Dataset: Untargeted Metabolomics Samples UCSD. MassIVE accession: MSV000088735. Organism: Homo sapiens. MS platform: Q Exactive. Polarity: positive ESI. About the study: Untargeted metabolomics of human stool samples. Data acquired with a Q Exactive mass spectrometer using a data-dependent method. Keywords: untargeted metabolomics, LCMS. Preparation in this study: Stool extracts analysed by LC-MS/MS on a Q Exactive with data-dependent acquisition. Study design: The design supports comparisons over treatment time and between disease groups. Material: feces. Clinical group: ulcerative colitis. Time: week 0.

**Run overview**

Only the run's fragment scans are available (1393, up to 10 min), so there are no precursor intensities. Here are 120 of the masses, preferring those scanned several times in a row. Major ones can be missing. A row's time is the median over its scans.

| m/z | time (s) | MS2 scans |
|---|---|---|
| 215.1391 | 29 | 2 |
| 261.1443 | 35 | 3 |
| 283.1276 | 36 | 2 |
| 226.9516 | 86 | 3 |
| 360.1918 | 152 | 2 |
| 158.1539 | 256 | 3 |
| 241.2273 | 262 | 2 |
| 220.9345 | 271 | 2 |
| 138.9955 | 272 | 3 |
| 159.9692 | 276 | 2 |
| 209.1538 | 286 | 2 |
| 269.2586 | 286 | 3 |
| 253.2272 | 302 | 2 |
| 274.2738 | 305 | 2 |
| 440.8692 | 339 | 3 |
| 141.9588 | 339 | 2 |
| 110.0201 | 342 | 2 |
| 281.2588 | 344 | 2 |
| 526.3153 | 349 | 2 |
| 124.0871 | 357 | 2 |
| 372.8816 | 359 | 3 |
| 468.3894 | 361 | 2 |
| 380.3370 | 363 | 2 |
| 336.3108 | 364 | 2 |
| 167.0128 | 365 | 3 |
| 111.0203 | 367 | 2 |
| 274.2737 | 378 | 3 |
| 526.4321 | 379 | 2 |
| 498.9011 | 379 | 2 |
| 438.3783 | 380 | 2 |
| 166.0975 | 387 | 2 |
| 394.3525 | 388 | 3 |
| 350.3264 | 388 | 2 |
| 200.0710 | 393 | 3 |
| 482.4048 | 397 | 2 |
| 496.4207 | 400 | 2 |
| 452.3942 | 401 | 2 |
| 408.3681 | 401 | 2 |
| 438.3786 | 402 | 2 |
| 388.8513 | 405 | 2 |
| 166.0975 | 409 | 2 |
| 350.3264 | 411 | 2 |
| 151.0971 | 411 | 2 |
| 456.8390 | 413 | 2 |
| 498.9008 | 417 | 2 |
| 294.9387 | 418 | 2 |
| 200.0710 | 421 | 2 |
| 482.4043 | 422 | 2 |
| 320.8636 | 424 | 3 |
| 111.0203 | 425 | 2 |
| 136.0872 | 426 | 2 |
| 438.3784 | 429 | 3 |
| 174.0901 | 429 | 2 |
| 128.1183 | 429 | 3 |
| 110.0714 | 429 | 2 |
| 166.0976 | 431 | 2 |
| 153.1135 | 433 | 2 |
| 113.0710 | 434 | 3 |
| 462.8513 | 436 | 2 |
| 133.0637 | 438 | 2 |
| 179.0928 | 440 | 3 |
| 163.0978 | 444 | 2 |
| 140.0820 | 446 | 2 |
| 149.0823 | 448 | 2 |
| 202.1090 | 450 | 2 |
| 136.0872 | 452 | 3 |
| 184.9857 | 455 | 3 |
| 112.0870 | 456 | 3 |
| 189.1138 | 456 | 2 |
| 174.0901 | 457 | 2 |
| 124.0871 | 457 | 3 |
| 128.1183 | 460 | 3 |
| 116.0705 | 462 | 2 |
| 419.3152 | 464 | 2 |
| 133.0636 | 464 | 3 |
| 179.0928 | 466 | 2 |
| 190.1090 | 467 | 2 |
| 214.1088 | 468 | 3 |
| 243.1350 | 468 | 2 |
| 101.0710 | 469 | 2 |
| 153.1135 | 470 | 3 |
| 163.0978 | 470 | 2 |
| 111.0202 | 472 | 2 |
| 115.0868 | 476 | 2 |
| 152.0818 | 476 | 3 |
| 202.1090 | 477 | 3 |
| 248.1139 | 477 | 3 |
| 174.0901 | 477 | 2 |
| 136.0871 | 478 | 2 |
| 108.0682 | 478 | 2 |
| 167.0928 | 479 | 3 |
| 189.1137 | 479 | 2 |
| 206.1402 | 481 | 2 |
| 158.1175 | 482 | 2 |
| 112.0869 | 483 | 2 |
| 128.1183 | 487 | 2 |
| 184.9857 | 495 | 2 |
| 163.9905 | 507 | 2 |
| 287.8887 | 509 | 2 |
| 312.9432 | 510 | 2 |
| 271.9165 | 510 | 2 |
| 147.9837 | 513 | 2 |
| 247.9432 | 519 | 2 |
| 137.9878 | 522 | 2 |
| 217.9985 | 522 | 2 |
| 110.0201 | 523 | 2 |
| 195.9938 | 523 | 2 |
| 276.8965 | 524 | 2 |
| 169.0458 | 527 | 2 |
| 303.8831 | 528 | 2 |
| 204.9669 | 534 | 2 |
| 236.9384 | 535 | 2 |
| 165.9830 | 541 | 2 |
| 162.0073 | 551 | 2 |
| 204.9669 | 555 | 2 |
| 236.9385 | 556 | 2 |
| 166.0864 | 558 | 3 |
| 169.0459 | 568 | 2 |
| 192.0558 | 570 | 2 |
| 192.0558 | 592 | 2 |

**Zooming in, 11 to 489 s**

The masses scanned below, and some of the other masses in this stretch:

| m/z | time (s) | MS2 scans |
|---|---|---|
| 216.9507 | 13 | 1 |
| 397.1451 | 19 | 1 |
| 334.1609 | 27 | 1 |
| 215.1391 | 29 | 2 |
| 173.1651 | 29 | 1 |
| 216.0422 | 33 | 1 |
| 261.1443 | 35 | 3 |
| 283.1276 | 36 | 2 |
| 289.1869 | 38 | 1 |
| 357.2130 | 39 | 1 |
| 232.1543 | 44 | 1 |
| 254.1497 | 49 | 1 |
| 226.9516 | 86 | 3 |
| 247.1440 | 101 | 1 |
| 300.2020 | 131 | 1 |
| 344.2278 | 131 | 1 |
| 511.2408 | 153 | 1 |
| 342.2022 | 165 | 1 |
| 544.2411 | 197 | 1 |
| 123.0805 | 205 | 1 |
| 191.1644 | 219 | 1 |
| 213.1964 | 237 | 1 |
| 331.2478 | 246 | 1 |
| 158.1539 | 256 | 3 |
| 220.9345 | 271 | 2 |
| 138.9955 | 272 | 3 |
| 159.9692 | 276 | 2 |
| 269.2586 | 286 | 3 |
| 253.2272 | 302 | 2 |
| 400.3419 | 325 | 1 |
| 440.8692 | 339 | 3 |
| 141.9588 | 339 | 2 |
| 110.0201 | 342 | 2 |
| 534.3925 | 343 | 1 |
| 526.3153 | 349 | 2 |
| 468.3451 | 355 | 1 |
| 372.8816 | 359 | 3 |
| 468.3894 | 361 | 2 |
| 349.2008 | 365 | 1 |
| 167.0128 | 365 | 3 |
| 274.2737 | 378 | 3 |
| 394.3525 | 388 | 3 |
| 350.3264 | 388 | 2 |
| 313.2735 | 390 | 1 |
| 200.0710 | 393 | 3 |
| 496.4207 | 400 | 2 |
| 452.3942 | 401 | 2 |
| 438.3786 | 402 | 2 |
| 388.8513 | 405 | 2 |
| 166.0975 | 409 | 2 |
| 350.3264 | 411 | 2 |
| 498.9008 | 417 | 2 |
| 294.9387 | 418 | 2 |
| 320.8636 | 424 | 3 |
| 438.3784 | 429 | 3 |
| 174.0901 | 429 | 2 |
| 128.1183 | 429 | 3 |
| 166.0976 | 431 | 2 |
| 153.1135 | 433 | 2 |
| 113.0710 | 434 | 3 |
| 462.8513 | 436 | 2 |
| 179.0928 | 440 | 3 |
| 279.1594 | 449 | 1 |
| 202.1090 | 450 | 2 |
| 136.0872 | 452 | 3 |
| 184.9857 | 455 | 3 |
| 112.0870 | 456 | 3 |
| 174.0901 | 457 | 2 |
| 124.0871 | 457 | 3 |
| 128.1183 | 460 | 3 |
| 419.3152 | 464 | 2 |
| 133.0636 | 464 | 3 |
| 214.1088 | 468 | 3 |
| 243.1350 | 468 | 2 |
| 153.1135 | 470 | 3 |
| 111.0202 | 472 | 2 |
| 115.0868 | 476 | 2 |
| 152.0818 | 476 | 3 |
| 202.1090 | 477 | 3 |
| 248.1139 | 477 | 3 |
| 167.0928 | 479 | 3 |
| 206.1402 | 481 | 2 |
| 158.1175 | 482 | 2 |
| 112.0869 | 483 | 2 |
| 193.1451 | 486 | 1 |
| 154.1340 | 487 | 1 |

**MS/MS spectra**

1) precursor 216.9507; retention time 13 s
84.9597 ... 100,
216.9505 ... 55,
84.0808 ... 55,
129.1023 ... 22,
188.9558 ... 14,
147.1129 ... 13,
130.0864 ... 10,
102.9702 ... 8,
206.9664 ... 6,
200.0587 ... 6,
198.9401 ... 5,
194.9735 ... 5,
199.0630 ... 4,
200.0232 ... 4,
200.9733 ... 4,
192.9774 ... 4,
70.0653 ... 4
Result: Reads as inorganic or metal-containing ion. A better scan would help confirm this. Confidence 0.78.

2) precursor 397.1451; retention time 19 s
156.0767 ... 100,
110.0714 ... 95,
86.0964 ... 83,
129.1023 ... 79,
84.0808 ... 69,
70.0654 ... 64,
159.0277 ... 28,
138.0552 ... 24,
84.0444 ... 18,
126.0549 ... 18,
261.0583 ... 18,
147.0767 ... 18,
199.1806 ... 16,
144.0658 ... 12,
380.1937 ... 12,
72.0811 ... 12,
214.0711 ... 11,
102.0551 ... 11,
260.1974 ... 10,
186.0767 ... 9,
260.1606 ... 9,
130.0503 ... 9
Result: Small ions: 156.0767 C6H10N3O2+, 147.0767 C5H11N2O3+, 144.0658 C6H10NO3+, 138.0552 C7H8NO2+, 130.0503 C5H8NO3+, 129.1023 C6H13N2O+, 126.0549 C6H8NO2+, 110.0714 C5H8N3+, 102.0551 C4H8NO2+, 86.0964 C5H12N+, 84.0808 C5H10N+, 84.0444 C4H6NO+, 72.0811 C4H10N+, 70.0654 C4H8N+. Often a marker: 110.0714 (histidine immonium), 86.0964 (leucine or isoleucine immonium), 84.0808 (lysine or pipecolate immonium); isomers are possible. No formula scored well. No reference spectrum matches.

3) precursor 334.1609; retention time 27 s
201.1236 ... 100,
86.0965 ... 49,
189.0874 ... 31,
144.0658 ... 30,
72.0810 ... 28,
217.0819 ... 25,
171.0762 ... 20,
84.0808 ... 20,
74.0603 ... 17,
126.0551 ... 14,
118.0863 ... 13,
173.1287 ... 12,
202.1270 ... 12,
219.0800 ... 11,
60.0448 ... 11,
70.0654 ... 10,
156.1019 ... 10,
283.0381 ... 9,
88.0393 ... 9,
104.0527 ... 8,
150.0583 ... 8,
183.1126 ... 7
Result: Ion C13H24N3O7+, likely [M+H]+ of C13H23N3O7; structure open. Confidence 0.96.
Peaks:
m/z 217.0819 C8H13N2O5+ loss of C5H11NO2
m/z 201.1236 C9H17N2O3+ loss of C4H7NO4
m/z 189.0874 C7H13N2O4+ loss of C6H11NO3
m/z 183.1126 C9H15N2O2+ loss of C4H9NO5
m/z 173.1287 C8H17N2O2+ loss of C5H7NO5
m/z 171.0762 C7H11N2O3+ loss of C6H13NO4
m/z 156.1019 C8H14NO2+ loss of C5H10N2O5
m/z 144.0658 C6H10NO3+ loss of C7H14N2O4
m/z 126.0551 C6H8NO2+
m/z 118.0863 C5H12NO2+
m/z 88.0393 C3H6NO2+
m/z 86.0965 C5H12N+
m/z 84.0808 C5H10N+
m/z 74.0603 C3H8NO+
m/z 72.0810 C4H10N+
m/z 70.0654 C4H8N+
m/z 60.0448 C2H6NO+

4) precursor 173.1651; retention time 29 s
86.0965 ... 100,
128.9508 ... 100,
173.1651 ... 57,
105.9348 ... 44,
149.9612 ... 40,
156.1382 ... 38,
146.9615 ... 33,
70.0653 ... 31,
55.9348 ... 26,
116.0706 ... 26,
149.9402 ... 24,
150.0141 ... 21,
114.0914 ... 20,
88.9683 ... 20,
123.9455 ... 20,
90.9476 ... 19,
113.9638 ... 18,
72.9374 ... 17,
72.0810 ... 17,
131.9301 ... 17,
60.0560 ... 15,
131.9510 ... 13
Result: Ion C9H21N2O+, likely [M+H]+ of C9H20N2O; structure open. Some main peaks are unassigned, so the spectrum may be mixed.

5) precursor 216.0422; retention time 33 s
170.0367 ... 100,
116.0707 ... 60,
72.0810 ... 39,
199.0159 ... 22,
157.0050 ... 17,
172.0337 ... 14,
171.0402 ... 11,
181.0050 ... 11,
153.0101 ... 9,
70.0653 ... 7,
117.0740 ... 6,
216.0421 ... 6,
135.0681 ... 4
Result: Level 3: C9H10ClNO3 | [M+H]+ | 3-Chlorotyrosine or isomer | NC(Cc1ccc(O)c(Cl)c1)C(=O)O. (Organic acids and derivatives / Carboxylic acids and derivatives).
Peaks:
m/z 216.0421 C9H11ClNO3+ precursor
m/z 199.0159 C9H8ClO3+ loss of NH3
m/z 181.0050 C9H6ClO2+ loss of H2O + NH3
m/z 170.0367 C8H9ClNO+ loss of CH2O2
m/z 157.0050 C7H6ClO2+ loss of C2H5NO
m/z 153.0101 C8H6ClO+ loss of CH5NO2

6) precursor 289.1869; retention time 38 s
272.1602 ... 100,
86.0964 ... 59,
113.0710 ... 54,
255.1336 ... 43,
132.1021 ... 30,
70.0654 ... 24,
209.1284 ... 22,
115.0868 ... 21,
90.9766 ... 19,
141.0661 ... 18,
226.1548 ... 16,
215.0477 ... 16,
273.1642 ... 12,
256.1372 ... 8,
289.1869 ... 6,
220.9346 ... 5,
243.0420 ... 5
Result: Ion C12H25N4O4+, likely [M+H]+ of C12H24N4O4; structure open. Confidence 0.97. Class: Carboxylic acids and derivatives.
Peaks:
m/z 289.1869 C12H25N4O4+ precursor
m/z 272.1602 C12H22N3O4+ loss of NH3
m/z 226.1548 C11H20N3O2+ loss of CH5NO2
m/z 209.1284 C11H17N2O2+
m/z 141.0661 C6H9N2O2+ loss of C6H16N2O2
m/z 132.1021 C6H14NO2+ loss of C6H11N3O2
m/z 115.0868 C5H11N2O+ loss of C7H14N2O3
m/z 113.0710 C5H9N2O+ loss of C7H16N2O3
m/z 86.0964 C5H12N+
m/z 70.0654 C4H8N+
Chance of each structure for C12H24N4O4 [M+H]+:
0.08 CCC(C)C(NC(=O)C(N)CCCNC(N)=O)C(=O)O (in silico)
0.05 CC(C)CC(NC(=O)C(N)CCCNC(N)=O)C(=O)O (in silico)
0.87 none of these

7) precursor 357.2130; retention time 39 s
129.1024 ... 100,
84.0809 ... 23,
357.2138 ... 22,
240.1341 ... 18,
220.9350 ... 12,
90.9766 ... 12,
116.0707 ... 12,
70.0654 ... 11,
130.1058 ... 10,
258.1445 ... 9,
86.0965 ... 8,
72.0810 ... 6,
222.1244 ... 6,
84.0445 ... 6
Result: Composition C16H29N4O5+; not identified further. Confidence 0.97.
Peaks:
m/z 357.2138 C16H29N4O5+ precursor
m/z 258.1445 C11H20N3O4+ loss of C5H9NO
m/z 240.1341 C11H18N3O3+ loss of C5H11NO2
m/z 222.1244 C11H16N3O2+ loss of C5H13NO3
m/z 129.1024 C6H13N2O+
m/z 116.0707 C5H10NO2+
m/z 86.0965 C5H12N+
m/z 84.0809 C5H10N+
m/z 84.0445 C4H6NO+
m/z 72.0810 C4H10N+
m/z 70.0654 C4H8N+
Chance of each structure:
0.17 Glu-Lys-Val, CC(C)C(NC(=O)C(CCCCN)NC(=O)C(N)CCC(=O)O)C(=O)O as [M+H-H2O]+
0.11 CC(C)C(NC(=O)C(CCCCN)NC(=O)C1CCC(=O)N1)C(=O)O as [M+H]+ (in silico)
0.72 none of these

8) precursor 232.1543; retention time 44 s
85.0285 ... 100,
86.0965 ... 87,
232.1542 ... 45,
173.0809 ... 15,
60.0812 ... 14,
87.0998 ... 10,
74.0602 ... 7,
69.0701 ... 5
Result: [M+H]+ of CAR 4:0, C11H21NO4 (rule-based lipid annotation).
Peaks:
m/z 232.1542 C11H22NO4+ precursor
m/z 173.0809 C8H13O4+ loss of C3H9N
m/z 86.0965 C5H12N+ loss of C6H10O4
m/z 85.0285 C4H5O2+ loss of C7H17NO2
m/z 74.0602 C3H8NO+ loss of C8H14O3
m/z 69.0701 C5H9+ loss of C6H13NO4
m/z 60.0812 C3H10N+ loss of C8H12O4

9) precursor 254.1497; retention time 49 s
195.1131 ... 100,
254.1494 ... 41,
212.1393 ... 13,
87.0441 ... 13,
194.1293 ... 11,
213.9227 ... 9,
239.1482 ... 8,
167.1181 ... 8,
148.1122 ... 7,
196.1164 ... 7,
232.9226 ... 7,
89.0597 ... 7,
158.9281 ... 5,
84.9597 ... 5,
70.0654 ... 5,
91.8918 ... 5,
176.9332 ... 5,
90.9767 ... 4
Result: Ion C12H20N3O3+, likely [M+H]+ of C12H19N3O3; structure open. Confidence 0.92. Class: Carboxylic acids and derivatives.
Peaks:
m/z 254.1494 C12H20N3O3+ precursor
m/z 212.1393 C10H18N3O2+ loss of C2H2O
m/z 195.1131 C10H15N2O2+ loss of C2H5NO
m/z 194.1293 C10H16N3O+ loss of C2H4O2
m/z 167.1181 C9H15N2O+ loss of C3H5NO2
m/z 148.1122 C10H14N+ loss of C2H6N2O3
m/z 87.0441 C4H7O2+ loss of C8H13N3O
m/z 70.0654 C4H8N+ loss of C8H12N2O3
Chance of each structure for C12H19N3O3 [M+H]+:
0.22 CC(=O)NCCCC1NC(=O)C2CCCN2C1=O (in silico)
0.78 none of these

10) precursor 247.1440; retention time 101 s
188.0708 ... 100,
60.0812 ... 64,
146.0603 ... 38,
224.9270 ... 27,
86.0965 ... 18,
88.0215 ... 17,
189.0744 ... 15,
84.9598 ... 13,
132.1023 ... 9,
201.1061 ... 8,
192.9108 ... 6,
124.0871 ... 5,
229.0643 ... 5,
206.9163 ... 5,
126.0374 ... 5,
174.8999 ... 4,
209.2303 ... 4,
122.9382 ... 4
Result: [M]+ of C14H19N2O2: Hypaphorine, C[N+](C)(C)C(Cc1c[nH]c2ccccc12)C(=O)O. Confidence 0.94. Class: Carboxylic acids and derivatives.
Peaks:
m/z 188.0708 C11H10NO2+ (piece *C(Cc1c[nH]c2ccccc12)C(=O)O)
m/z 146.0603 C9H8NO+ loss of C5H11NO
m/z 132.1023 C6H14NO2+ loss of C8H5N
m/z 86.0965 C5H12N+ loss of C9H7NO2
m/z 60.0812 C3H10N+ protonated trimethylamine
Chance of each structure for C14H19N2O2 [M]+:
0.94 Hypaphorine, C[N+](C)(C)C(Cc1c[nH]c2ccccc12)C(=O)O
0.06 none of these

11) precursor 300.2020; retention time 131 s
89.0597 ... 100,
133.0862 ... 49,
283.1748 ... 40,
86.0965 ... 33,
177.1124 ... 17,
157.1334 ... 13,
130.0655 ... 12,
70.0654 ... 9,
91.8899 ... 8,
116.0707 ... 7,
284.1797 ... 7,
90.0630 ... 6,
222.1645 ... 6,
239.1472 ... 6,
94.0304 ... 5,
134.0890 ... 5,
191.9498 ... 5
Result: Composition C12H30NO7+; not identified further. Confidence 1.00. Class: Organooxygen compounds.
Peaks:
m/z 283.1748 C12H27O7+ loss of NH3
m/z 133.0862 C6H13O3+
m/z 89.0597 C4H9O2+

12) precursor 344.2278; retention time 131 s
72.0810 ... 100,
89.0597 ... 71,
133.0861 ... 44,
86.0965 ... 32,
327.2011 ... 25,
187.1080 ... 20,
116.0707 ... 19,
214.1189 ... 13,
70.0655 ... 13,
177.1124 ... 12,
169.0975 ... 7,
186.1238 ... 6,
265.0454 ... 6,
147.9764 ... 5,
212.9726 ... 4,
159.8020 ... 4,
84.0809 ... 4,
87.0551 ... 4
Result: Composition C14H34NO8+; not identified further. Confidence 1.00. Class: Organooxygen compounds.
Peaks:
m/z 327.2011 C14H31O8+ loss of NH3
m/z 177.1124 C8H17O4+
m/z 133.0861 C6H13O3+
m/z 89.0597 C4H9O2+

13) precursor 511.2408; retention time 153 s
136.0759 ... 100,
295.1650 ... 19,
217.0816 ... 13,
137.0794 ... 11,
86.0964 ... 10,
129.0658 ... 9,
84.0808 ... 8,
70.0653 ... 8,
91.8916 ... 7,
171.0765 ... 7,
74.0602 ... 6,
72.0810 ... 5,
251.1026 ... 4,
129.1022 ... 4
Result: Ion C23H35N4O9+, likely [M+H]+ of C23H34N4O9; structure open. Confidence 0.93. Class: Polypeptides.
Peaks:
m/z 295.1650 C15H23N2O4+
m/z 251.1026 C12H15N2O4+
m/z 217.0816 C8H13N2O5+
m/z 171.0765 C7H11N2O3+
m/z 136.0759 C8H10NO+
m/z 129.1022 C6H13N2O+
m/z 129.0658 C5H9N2O2+
m/z 86.0964 C5H12N+
m/z 84.0808 C5H10N+
m/z 74.0602 C3H8NO+
m/z 72.0810 C4H10N+
m/z 70.0653 C4H8N+
Chance of each structure for C23H34N4O9 [M+H]+:
0.06 CC(C)CC(NC(=O)C(Cc1ccc(O)cc1)NC(=O)C(CC(=O)O)NC(=O)C(N)C(C)O)C(=O)O (in silico)
0.06 CCC(C)C(NC(=O)C(Cc1ccc(O)cc1)NC(=O)C(CC(=O)O)NC(=O)C(N)C(C)O)C(=O)O (in silico)
0.88 none of these

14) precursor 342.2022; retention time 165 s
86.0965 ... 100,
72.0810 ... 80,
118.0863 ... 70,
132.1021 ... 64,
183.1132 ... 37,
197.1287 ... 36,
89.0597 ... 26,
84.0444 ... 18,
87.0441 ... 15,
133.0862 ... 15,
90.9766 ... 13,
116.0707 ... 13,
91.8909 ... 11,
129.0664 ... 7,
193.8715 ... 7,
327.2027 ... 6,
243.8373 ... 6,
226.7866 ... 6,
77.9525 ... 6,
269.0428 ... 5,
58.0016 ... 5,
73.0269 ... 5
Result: Composition C16H28N3O5+; not identified further. Confidence 1.00.
Peaks:
m/z 197.1287 C10H17N2O2+ loss of C6H11NO3
m/z 183.1132 C9H15N2O2+ loss of C7H13NO3
m/z 133.0862 C6H13O3+
m/z 132.1021 C6H14NO2+
m/z 129.0664 C5H9N2O2+
m/z 118.0863 C5H12NO2+
m/z 116.0707 C5H10NO2+
m/z 89.0597 C4H9O2+
m/z 87.0441 C4H7O2+
m/z 86.0965 C5H12N+
m/z 84.0444 C4H6NO+
m/z 72.0810 C4H10N+
Chance of each structure:
0.11 Glu-Ile-Val, CCC(C)C(NC(=O)C(N)CCC(=O)O)C(=O)NC(C(=O)O)C(C)C as [M+H-H2O]+
0.09 CCC(C)C(NC(=O)C1CCC(=O)N1)C(=O)NC(C(=O)O)C(C)C as [M+H]+ (in silico)
0.80 none of these

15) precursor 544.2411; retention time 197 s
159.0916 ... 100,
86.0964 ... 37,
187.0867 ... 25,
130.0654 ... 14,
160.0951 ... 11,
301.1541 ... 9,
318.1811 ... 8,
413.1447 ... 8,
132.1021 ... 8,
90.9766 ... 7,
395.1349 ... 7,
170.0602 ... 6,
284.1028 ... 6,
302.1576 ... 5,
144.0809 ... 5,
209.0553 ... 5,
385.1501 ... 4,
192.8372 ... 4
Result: Ion C26H34N5O8+, likely [M+H]+ of C26H33N5O8; structure open. Confidence 0.96. Class: Polypeptides.
Peaks:
m/z 413.1447 C20H21N4O6+ loss of C6H13NO2
m/z 395.1349 C20H19N4O5+ loss of C6H15NO3
m/z 385.1501 C19H21N4O5+ loss of C7H13NO3
m/z 318.1811 C17H24N3O3+
m/z 301.1541 C17H21N2O3+
m/z 284.1028 C15H14N3O3+
m/z 209.0553 C9H9N2O4+
m/z 187.0867 C11H11N2O+
m/z 170.0602 C11H8NO+
m/z 159.0916 C10H11N2+
m/z 144.0809 C10H10N+
m/z 132.1021 C6H14NO2+
m/z 130.0654 C9H8N+
m/z 86.0964 C5H12N+

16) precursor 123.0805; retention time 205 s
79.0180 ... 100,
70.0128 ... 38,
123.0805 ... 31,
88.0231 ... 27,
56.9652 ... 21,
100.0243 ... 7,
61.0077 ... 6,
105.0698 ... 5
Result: Ion C8H11O+, likely [M+H]+ of C8H10O; structure open. Confidence 0.97.
Peaks:
m/z 123.0805 C8H11O+ precursor
m/z 105.0698 C8H9+ loss of H2O
m/z 79.0180 C5H3O+ loss of C3H8

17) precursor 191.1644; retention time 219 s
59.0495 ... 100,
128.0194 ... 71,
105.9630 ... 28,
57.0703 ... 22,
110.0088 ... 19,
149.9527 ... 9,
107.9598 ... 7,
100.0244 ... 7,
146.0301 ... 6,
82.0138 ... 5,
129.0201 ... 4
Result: Ion C10H23O3+, likely [M+H]+ of C10H22O3; structure open. Confidence 0.90.
Peaks:
m/z 59.0495 C3H7O+ loss of C7H16O2
m/z 57.0703 C4H9+ loss of C6H14O3
Chance of each structure for C10H22O3 [M+H]+:
0.27 1-(1-butoxypropan-2-yloxy)propan-2-ol, CCCCOCC(C)OCC(C)O
0.05 2-(2-butoxypropoxy)propan-1-ol, CCCCOC(C)COC(C)CO
0.03 3-(3-butoxypropoxy)propan-1-ol, CCCCOCCCOCCCO (in silico)
0.03 1-(2-butoxypropoxy)propan-2-ol, CCCCOC(C)COCC(C)O
0.62 none of these

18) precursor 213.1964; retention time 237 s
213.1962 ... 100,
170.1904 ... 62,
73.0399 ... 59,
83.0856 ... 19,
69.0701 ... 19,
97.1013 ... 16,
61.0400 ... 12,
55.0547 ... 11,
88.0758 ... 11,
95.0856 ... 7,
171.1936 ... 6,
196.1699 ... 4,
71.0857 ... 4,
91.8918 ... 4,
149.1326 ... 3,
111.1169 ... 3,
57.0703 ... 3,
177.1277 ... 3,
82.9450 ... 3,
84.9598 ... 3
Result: Ion C12H25N2O+, likely [M+H]+ of C12H24N2O; structure open. Confidence 0.93.
Peaks:
m/z 213.1962 C12H25N2O+ precursor
m/z 196.1699 C12H22NO+ loss of NH3
m/z 170.1904 C11H24N+ loss of HNCO
m/z 149.1326 C11H17+
m/z 111.1169 C8H15+ loss of C4H10N2O
m/z 97.1013 C7H13+ loss of C5H12N2O
m/z 95.0856 C7H11+ loss of C5H14N2O
m/z 88.0758 C4H10NO+ loss of C8H15N
m/z 83.0856 C6H11+ loss of C6H14N2O
m/z 73.0399 C2H5N2O+ loss of C10H20
m/z 71.0857 C5H11+ loss of C7H14N2O
m/z 69.0701 C5H9+ loss of C7H16N2O
m/z 57.0703 C4H9+ loss of C8H16N2O
m/z 55.0547 C4H7+ loss of C8H18N2O
Chance of each structure for C12H24N2O [M+H]+:
0.20 C=CCCCCCCCCCNC(N)=O (in silico)
0.05 5-nonyl-4,5-dihydro-1,3-oxazol-2-amine, CCCCCCCCCC1CN=C(N)O1
0.75 none of these

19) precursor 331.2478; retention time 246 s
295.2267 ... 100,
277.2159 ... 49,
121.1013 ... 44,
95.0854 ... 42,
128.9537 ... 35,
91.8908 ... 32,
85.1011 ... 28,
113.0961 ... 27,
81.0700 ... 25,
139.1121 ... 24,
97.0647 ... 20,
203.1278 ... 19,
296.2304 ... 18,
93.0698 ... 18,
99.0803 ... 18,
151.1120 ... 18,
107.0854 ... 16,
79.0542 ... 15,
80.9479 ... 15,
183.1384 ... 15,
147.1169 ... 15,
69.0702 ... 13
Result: Ion C18H35O5+, likely [M+H]+ of C18H34O5; structure open. Confidence 0.95.
Peaks:
m/z 295.2267 C18H31O3+ loss of 2 H2O
m/z 277.2159 C18H29O2+ loss of 3 H2O
m/z 203.1278 C10H19O4+ loss of C8H16O
m/z 183.1384 C11H19O2+ loss of C7H16O3
m/z 151.1120 C10H15O+
m/z 147.1169 C11H15+
m/z 139.1121 C9H15O+ loss of C9H20O4
m/z 121.1013 C9H13+
m/z 113.0961 C7H13O+
m/z 107.0854 C8H11+
m/z 99.0803 C6H11O+
m/z 97.0647 C6H9O+
m/z 95.0854 C7H11+
m/z 93.0698 C7H9+
m/z 85.1011 C6H13+
m/z 81.0700 C6H9+
m/z 79.0542 C6H7+
m/z 69.0702 C5H9+

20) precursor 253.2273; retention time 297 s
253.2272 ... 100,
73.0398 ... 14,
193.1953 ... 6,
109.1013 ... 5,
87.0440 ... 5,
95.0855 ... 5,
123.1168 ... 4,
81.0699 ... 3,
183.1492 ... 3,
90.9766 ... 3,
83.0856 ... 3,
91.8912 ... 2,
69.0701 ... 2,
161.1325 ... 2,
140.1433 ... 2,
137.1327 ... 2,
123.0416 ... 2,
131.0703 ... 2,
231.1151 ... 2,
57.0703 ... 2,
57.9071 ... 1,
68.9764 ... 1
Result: Composition C15H29N2O+; not identified further. Confidence 0.97.
Peaks:
m/z 253.2272 C15H29N2O+ precursor
m/z 193.1953 C14H25+ loss of CH4N2O
m/z 183.1492 C10H19N2O+ loss of C5H10
m/z 161.1325 C12H17+
m/z 140.1433 C9H18N+ loss of C6H11NO
m/z 137.1327 C10H17+ loss of C5H12N2O
m/z 123.1168 C9H15+ loss of C6H14N2O
m/z 109.1013 C8H13+ loss of C7H16N2O
m/z 95.0855 C7H11+ loss of C8H18N2O
m/z 83.0856 C6H11+ loss of C9H18N2O
m/z 81.0699 C6H9+ loss of C9H20N2O
m/z 73.0398 C2H5N2O+ loss of C13H24
m/z 69.0701 C5H9+ loss of C10H20N2O
m/z 57.0703 C4H9+ loss of C11H20N2O

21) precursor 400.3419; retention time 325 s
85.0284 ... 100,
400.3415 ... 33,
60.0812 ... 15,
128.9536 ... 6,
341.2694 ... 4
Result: Level 3: CAR 16:0 | C23H45NO4 | [M+H]+.
Peaks:
m/z 400.3415 C23H46NO4+ precursor
m/z 341.2694 C20H37O4+ loss of C3H9N
m/z 85.0284 C4H5O2+
m/z 60.0812 C3H10N+

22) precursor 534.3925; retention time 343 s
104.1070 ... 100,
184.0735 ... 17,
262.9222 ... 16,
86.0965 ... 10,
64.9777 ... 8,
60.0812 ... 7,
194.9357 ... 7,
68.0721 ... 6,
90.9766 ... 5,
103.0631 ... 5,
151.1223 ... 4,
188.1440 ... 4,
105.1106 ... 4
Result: Composition C28H57NO6P+; not identified further. Confidence 0.99.
Peaks:
m/z 188.1440 C13H18N+
m/z 184.0735 C5H15NO4P+
m/z 104.1070 C5H14NO+
m/z 86.0965 C5H12N+
m/z 60.0812 C3H10N+

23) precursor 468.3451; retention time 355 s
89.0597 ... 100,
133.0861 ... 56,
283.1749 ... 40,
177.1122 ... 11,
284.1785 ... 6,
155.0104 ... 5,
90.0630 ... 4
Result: Composition C23H51NO6P+; not identified further. Confidence 1.00. Class: Glycerophospholipids.
Peaks:
m/z 155.0104 C3H8O5P+

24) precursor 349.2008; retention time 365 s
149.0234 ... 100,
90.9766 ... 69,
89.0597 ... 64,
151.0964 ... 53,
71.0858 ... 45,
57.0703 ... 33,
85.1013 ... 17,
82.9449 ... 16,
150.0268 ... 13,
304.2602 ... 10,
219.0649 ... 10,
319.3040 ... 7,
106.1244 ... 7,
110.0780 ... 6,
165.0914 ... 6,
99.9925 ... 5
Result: Ion C20H29O5+, likely [M+H]+ of C20H28O5; structure open. Confidence 0.96. Class: Benzene and substituted derivatives.
Peaks:
m/z 219.0649 C12H11O4+ loss of C8H18O
m/z 165.0914 C10H13O2+ loss of C10H16O3
m/z 151.0964 C6H15O4+ loss of C14H14O
m/z 149.0234 C8H5O3+
m/z 85.1013 C6H13+
m/z 71.0858 C5H11+
m/z 57.0703 C4H9+

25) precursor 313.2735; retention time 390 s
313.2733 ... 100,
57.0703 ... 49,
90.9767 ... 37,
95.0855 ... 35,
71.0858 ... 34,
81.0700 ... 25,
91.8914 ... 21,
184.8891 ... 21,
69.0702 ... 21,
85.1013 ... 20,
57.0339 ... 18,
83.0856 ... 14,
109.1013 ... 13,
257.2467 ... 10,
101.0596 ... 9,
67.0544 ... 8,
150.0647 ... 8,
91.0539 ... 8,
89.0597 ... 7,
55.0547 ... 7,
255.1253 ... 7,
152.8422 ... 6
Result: Composition C19H37O3+; not identified further. Confidence 1.00.
Peaks:
m/z 313.2733 C19H37O3+ precursor
m/z 257.2467 C16H33O2+ loss of C3H4O
m/z 109.1013 C8H13+
m/z 101.0596 C5H9O2+
m/z 95.0855 C7H11+
m/z 91.0539 C7H7+
m/z 85.1013 C6H13+
m/z 83.0856 C6H11+
m/z 81.0700 C6H9+
m/z 71.0858 C5H11+
m/z 69.0702 C5H9+
m/z 67.0544 C5H7+
m/z 57.0703 C4H9+
m/z 57.0339 C3H5O+
m/z 55.0547 C4H7+

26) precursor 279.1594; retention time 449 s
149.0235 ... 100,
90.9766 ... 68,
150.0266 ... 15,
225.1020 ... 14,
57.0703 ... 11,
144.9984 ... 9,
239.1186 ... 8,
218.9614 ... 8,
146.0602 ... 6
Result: Ion C16H23O4+, likely [M+H]+ of C16H22O4; structure open. Confidence 0.95. Class: Benzene and substituted derivatives.
Peaks:
m/z 149.0235 C8H5O3+ loss of C8H18O
m/z 57.0703 C4H9+

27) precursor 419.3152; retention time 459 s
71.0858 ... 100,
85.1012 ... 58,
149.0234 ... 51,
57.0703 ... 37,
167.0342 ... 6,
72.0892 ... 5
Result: Level 4: C26H42O4 | [M+H]+.
Peaks:
m/z 167.0342 C8H7O4+
m/z 149.0234 C8H5O3+
m/z 85.1012 C6H13+
m/z 71.0858 C5H11+
m/z 57.0703 C4H9+

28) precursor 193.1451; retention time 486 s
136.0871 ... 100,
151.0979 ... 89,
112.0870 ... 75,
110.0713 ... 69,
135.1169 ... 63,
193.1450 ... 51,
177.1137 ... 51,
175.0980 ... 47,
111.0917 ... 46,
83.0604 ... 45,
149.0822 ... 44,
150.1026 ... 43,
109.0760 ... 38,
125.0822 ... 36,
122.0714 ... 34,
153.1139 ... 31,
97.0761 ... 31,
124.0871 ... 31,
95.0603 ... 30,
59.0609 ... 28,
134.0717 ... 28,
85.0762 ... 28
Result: Composition C10H17N4+; not identified further. This ion alone may not settle the call. Confidence 0.91.
Peaks:
m/z 193.1450 C10H17N4+ precursor
m/z 153.1139 C7H13N4+ loss of C3H4
m/z 151.0979 C7H11N4+ loss of C3H6
m/z 150.1026 C8H12N3+ loss of C2H5N
m/z 149.0822 C7H9N4+ loss of C3H8
m/z 136.0871 C7H10N3+ loss of C3H7N
m/z 134.0717 C7H8N3+ loss of C3H9N
m/z 125.0822 C5H9N4+ loss of C5H8
m/z 124.0871 C6H10N3+ loss of C4H7N
m/z 122.0714 C6H8N3+ loss of C4H9N
m/z 112.0870 C5H10N3+ loss of C5H7N
m/z 111.0917 C6H11N2+ loss of C4H6N2
m/z 110.0713 C5H8N3+ loss of C5H9N
m/z 109.0760 C6H9N2+ loss of C4H8N2
m/z 97.0761 C5H9N2+ loss of C5H8N2
m/z 95.0603 C5H7N2+ loss of C5H10N2
m/z 85.0762 C4H9N2+ loss of C6H8N2
m/z 83.0604 C4H7N2+ loss of C6H10N2
m/z 59.0609 C2H7N2+ loss of C8H10N2

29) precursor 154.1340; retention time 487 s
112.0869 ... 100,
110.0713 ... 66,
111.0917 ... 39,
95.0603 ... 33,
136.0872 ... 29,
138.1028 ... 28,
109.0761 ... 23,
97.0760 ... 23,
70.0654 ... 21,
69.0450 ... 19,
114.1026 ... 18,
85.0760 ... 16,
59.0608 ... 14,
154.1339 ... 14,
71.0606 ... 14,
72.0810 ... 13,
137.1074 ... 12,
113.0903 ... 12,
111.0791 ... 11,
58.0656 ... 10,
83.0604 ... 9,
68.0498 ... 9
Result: Ion C8H16N3+, likely [M+H]+ of C8H15N3; structure open. Confidence 0.84.
Peaks:
m/z 154.1339 C8H16N3+ precursor
m/z 138.1028 C7H12N3+ loss of CH4
m/z 137.1074 C8H13N2+ loss of NH3
m/z 114.1026 C5H12N3+ loss of C3H4
m/z 112.0869 C5H10N3+ loss of C3H6
m/z 111.0917 C6H11N2+ loss of C2H5N
m/z 110.0713 C5H8N3+ loss of C3H8
m/z 109.0761 C6H9N2+ loss of C2H7N
m/z 97.0760 C5H9N2+ loss of C3H7N
m/z 95.0603 C5H7N2+ loss of C3H9N
m/z 85.0760 C4H9N2+ loss of C4H7N
m/z 83.0604 C4H7N2+ loss of C4H9N
m/z 72.0810 C4H10N+ loss of C4H6N2
m/z 71.0606 C3H7N2+ loss of C5H9N
m/z 70.0654 C4H8N+ loss of C4H8N2
m/z 69.0450 C3H5N2+ loss of C5H11N
m/z 68.0498 C4H6N+ loss of C4H10N2
m/z 59.0608 C2H7N2+ loss of C6H9N
m/z 58.0656 C3H8N+ loss of C5H8N2

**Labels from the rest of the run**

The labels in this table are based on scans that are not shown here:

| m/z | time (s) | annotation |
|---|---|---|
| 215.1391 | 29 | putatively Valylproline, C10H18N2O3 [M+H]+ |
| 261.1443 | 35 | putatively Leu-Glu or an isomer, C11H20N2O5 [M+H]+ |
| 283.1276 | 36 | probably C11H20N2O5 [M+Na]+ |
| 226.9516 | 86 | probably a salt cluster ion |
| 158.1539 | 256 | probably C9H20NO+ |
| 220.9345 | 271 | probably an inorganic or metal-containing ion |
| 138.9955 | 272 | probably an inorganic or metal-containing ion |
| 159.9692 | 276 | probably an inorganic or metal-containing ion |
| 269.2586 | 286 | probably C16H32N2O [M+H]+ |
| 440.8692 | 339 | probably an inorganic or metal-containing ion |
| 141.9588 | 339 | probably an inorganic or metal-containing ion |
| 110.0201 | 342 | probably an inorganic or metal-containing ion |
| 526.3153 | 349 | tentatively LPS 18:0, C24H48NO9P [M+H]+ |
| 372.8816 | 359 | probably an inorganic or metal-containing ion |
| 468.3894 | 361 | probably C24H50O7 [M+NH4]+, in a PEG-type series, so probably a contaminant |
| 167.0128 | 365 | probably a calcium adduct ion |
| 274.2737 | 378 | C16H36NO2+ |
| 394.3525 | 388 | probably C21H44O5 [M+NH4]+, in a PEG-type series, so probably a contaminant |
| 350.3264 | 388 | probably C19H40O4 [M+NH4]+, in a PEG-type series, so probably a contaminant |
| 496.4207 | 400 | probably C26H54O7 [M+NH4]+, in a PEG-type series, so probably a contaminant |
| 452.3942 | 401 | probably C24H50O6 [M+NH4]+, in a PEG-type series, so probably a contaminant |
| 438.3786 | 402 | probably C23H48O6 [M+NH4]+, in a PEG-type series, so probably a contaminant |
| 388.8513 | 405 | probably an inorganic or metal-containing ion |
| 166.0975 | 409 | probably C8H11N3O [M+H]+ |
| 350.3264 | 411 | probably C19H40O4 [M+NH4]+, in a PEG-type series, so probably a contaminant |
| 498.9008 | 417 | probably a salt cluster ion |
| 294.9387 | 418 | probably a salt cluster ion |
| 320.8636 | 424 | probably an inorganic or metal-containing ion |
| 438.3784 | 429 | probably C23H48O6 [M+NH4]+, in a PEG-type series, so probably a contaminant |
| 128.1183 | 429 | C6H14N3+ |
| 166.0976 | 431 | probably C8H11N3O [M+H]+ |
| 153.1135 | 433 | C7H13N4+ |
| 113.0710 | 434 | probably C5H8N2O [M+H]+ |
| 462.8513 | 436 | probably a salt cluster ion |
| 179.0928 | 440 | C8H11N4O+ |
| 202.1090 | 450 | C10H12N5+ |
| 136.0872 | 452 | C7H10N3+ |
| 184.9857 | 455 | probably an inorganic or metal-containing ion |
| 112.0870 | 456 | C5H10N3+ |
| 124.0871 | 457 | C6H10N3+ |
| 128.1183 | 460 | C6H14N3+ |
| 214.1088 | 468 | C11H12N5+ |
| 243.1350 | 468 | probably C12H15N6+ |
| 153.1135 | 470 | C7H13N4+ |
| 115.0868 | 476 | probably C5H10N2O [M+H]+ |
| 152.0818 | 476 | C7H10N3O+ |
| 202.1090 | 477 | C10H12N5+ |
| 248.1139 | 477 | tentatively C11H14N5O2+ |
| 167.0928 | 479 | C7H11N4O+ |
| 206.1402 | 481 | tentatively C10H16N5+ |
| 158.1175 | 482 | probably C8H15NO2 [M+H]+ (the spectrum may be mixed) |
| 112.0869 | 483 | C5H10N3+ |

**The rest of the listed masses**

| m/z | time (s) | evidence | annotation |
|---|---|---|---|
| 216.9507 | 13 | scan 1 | probably an inorganic or metal-containing ion |
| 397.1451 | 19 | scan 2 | no label |
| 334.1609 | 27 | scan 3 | probably C13H23N3O7 [M+H]+ |
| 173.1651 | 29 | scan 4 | probably C9H20N2O [M+H]+ (the spectrum may be mixed) |
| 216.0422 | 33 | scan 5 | tentatively 3-Chlorotyrosine or an isomer, C9H10ClNO3 [M+H]+ |
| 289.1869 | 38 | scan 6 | probably C12H24N4O4 [M+H]+ |
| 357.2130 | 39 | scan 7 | C16H29N4O5+ |
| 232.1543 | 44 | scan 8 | CAR 4:0, C11H21NO4 [M+H]+ |
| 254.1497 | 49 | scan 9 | probably C12H19N3O3 [M+H]+ |
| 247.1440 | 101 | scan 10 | Hypaphorine, C14H19N2O2 [M]+ |
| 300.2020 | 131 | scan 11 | C12H30NO7+ |
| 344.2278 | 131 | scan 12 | C14H34NO8+ |
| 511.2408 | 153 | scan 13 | probably C23H34N4O9 [M+H]+ |
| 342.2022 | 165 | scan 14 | C16H28N3O5+ |
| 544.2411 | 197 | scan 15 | probably C26H33N5O8 [M+H]+ |
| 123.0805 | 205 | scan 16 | probably C8H10O [M+H]+ |
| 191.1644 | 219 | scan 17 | probably C10H22O3 [M+H]+ |
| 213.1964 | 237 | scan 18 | probably C12H24N2O [M+H]+ |
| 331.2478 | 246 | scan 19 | probably C18H34O5 [M+H]+ |
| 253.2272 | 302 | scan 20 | C15H29N2O+ |
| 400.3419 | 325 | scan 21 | CAR 16:0, C23H45NO4 [M+H]+ |
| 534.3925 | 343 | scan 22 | C28H57NO6P+ |
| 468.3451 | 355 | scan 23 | C23H51NO6P+ |
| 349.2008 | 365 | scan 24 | probably C20H28O5 [M+H]+ |
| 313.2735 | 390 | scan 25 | C19H37O3+ |
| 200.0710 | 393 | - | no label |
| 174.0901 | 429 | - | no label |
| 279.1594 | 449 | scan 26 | probably C16H22O4 [M+H]+ |
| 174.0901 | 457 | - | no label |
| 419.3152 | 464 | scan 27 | probably C26H42O4 [M+H]+ |
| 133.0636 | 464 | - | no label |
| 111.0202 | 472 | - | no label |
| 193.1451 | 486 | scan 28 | probably C10H17N4+ |
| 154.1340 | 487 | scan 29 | probably C8H15N3 [M+H]+ |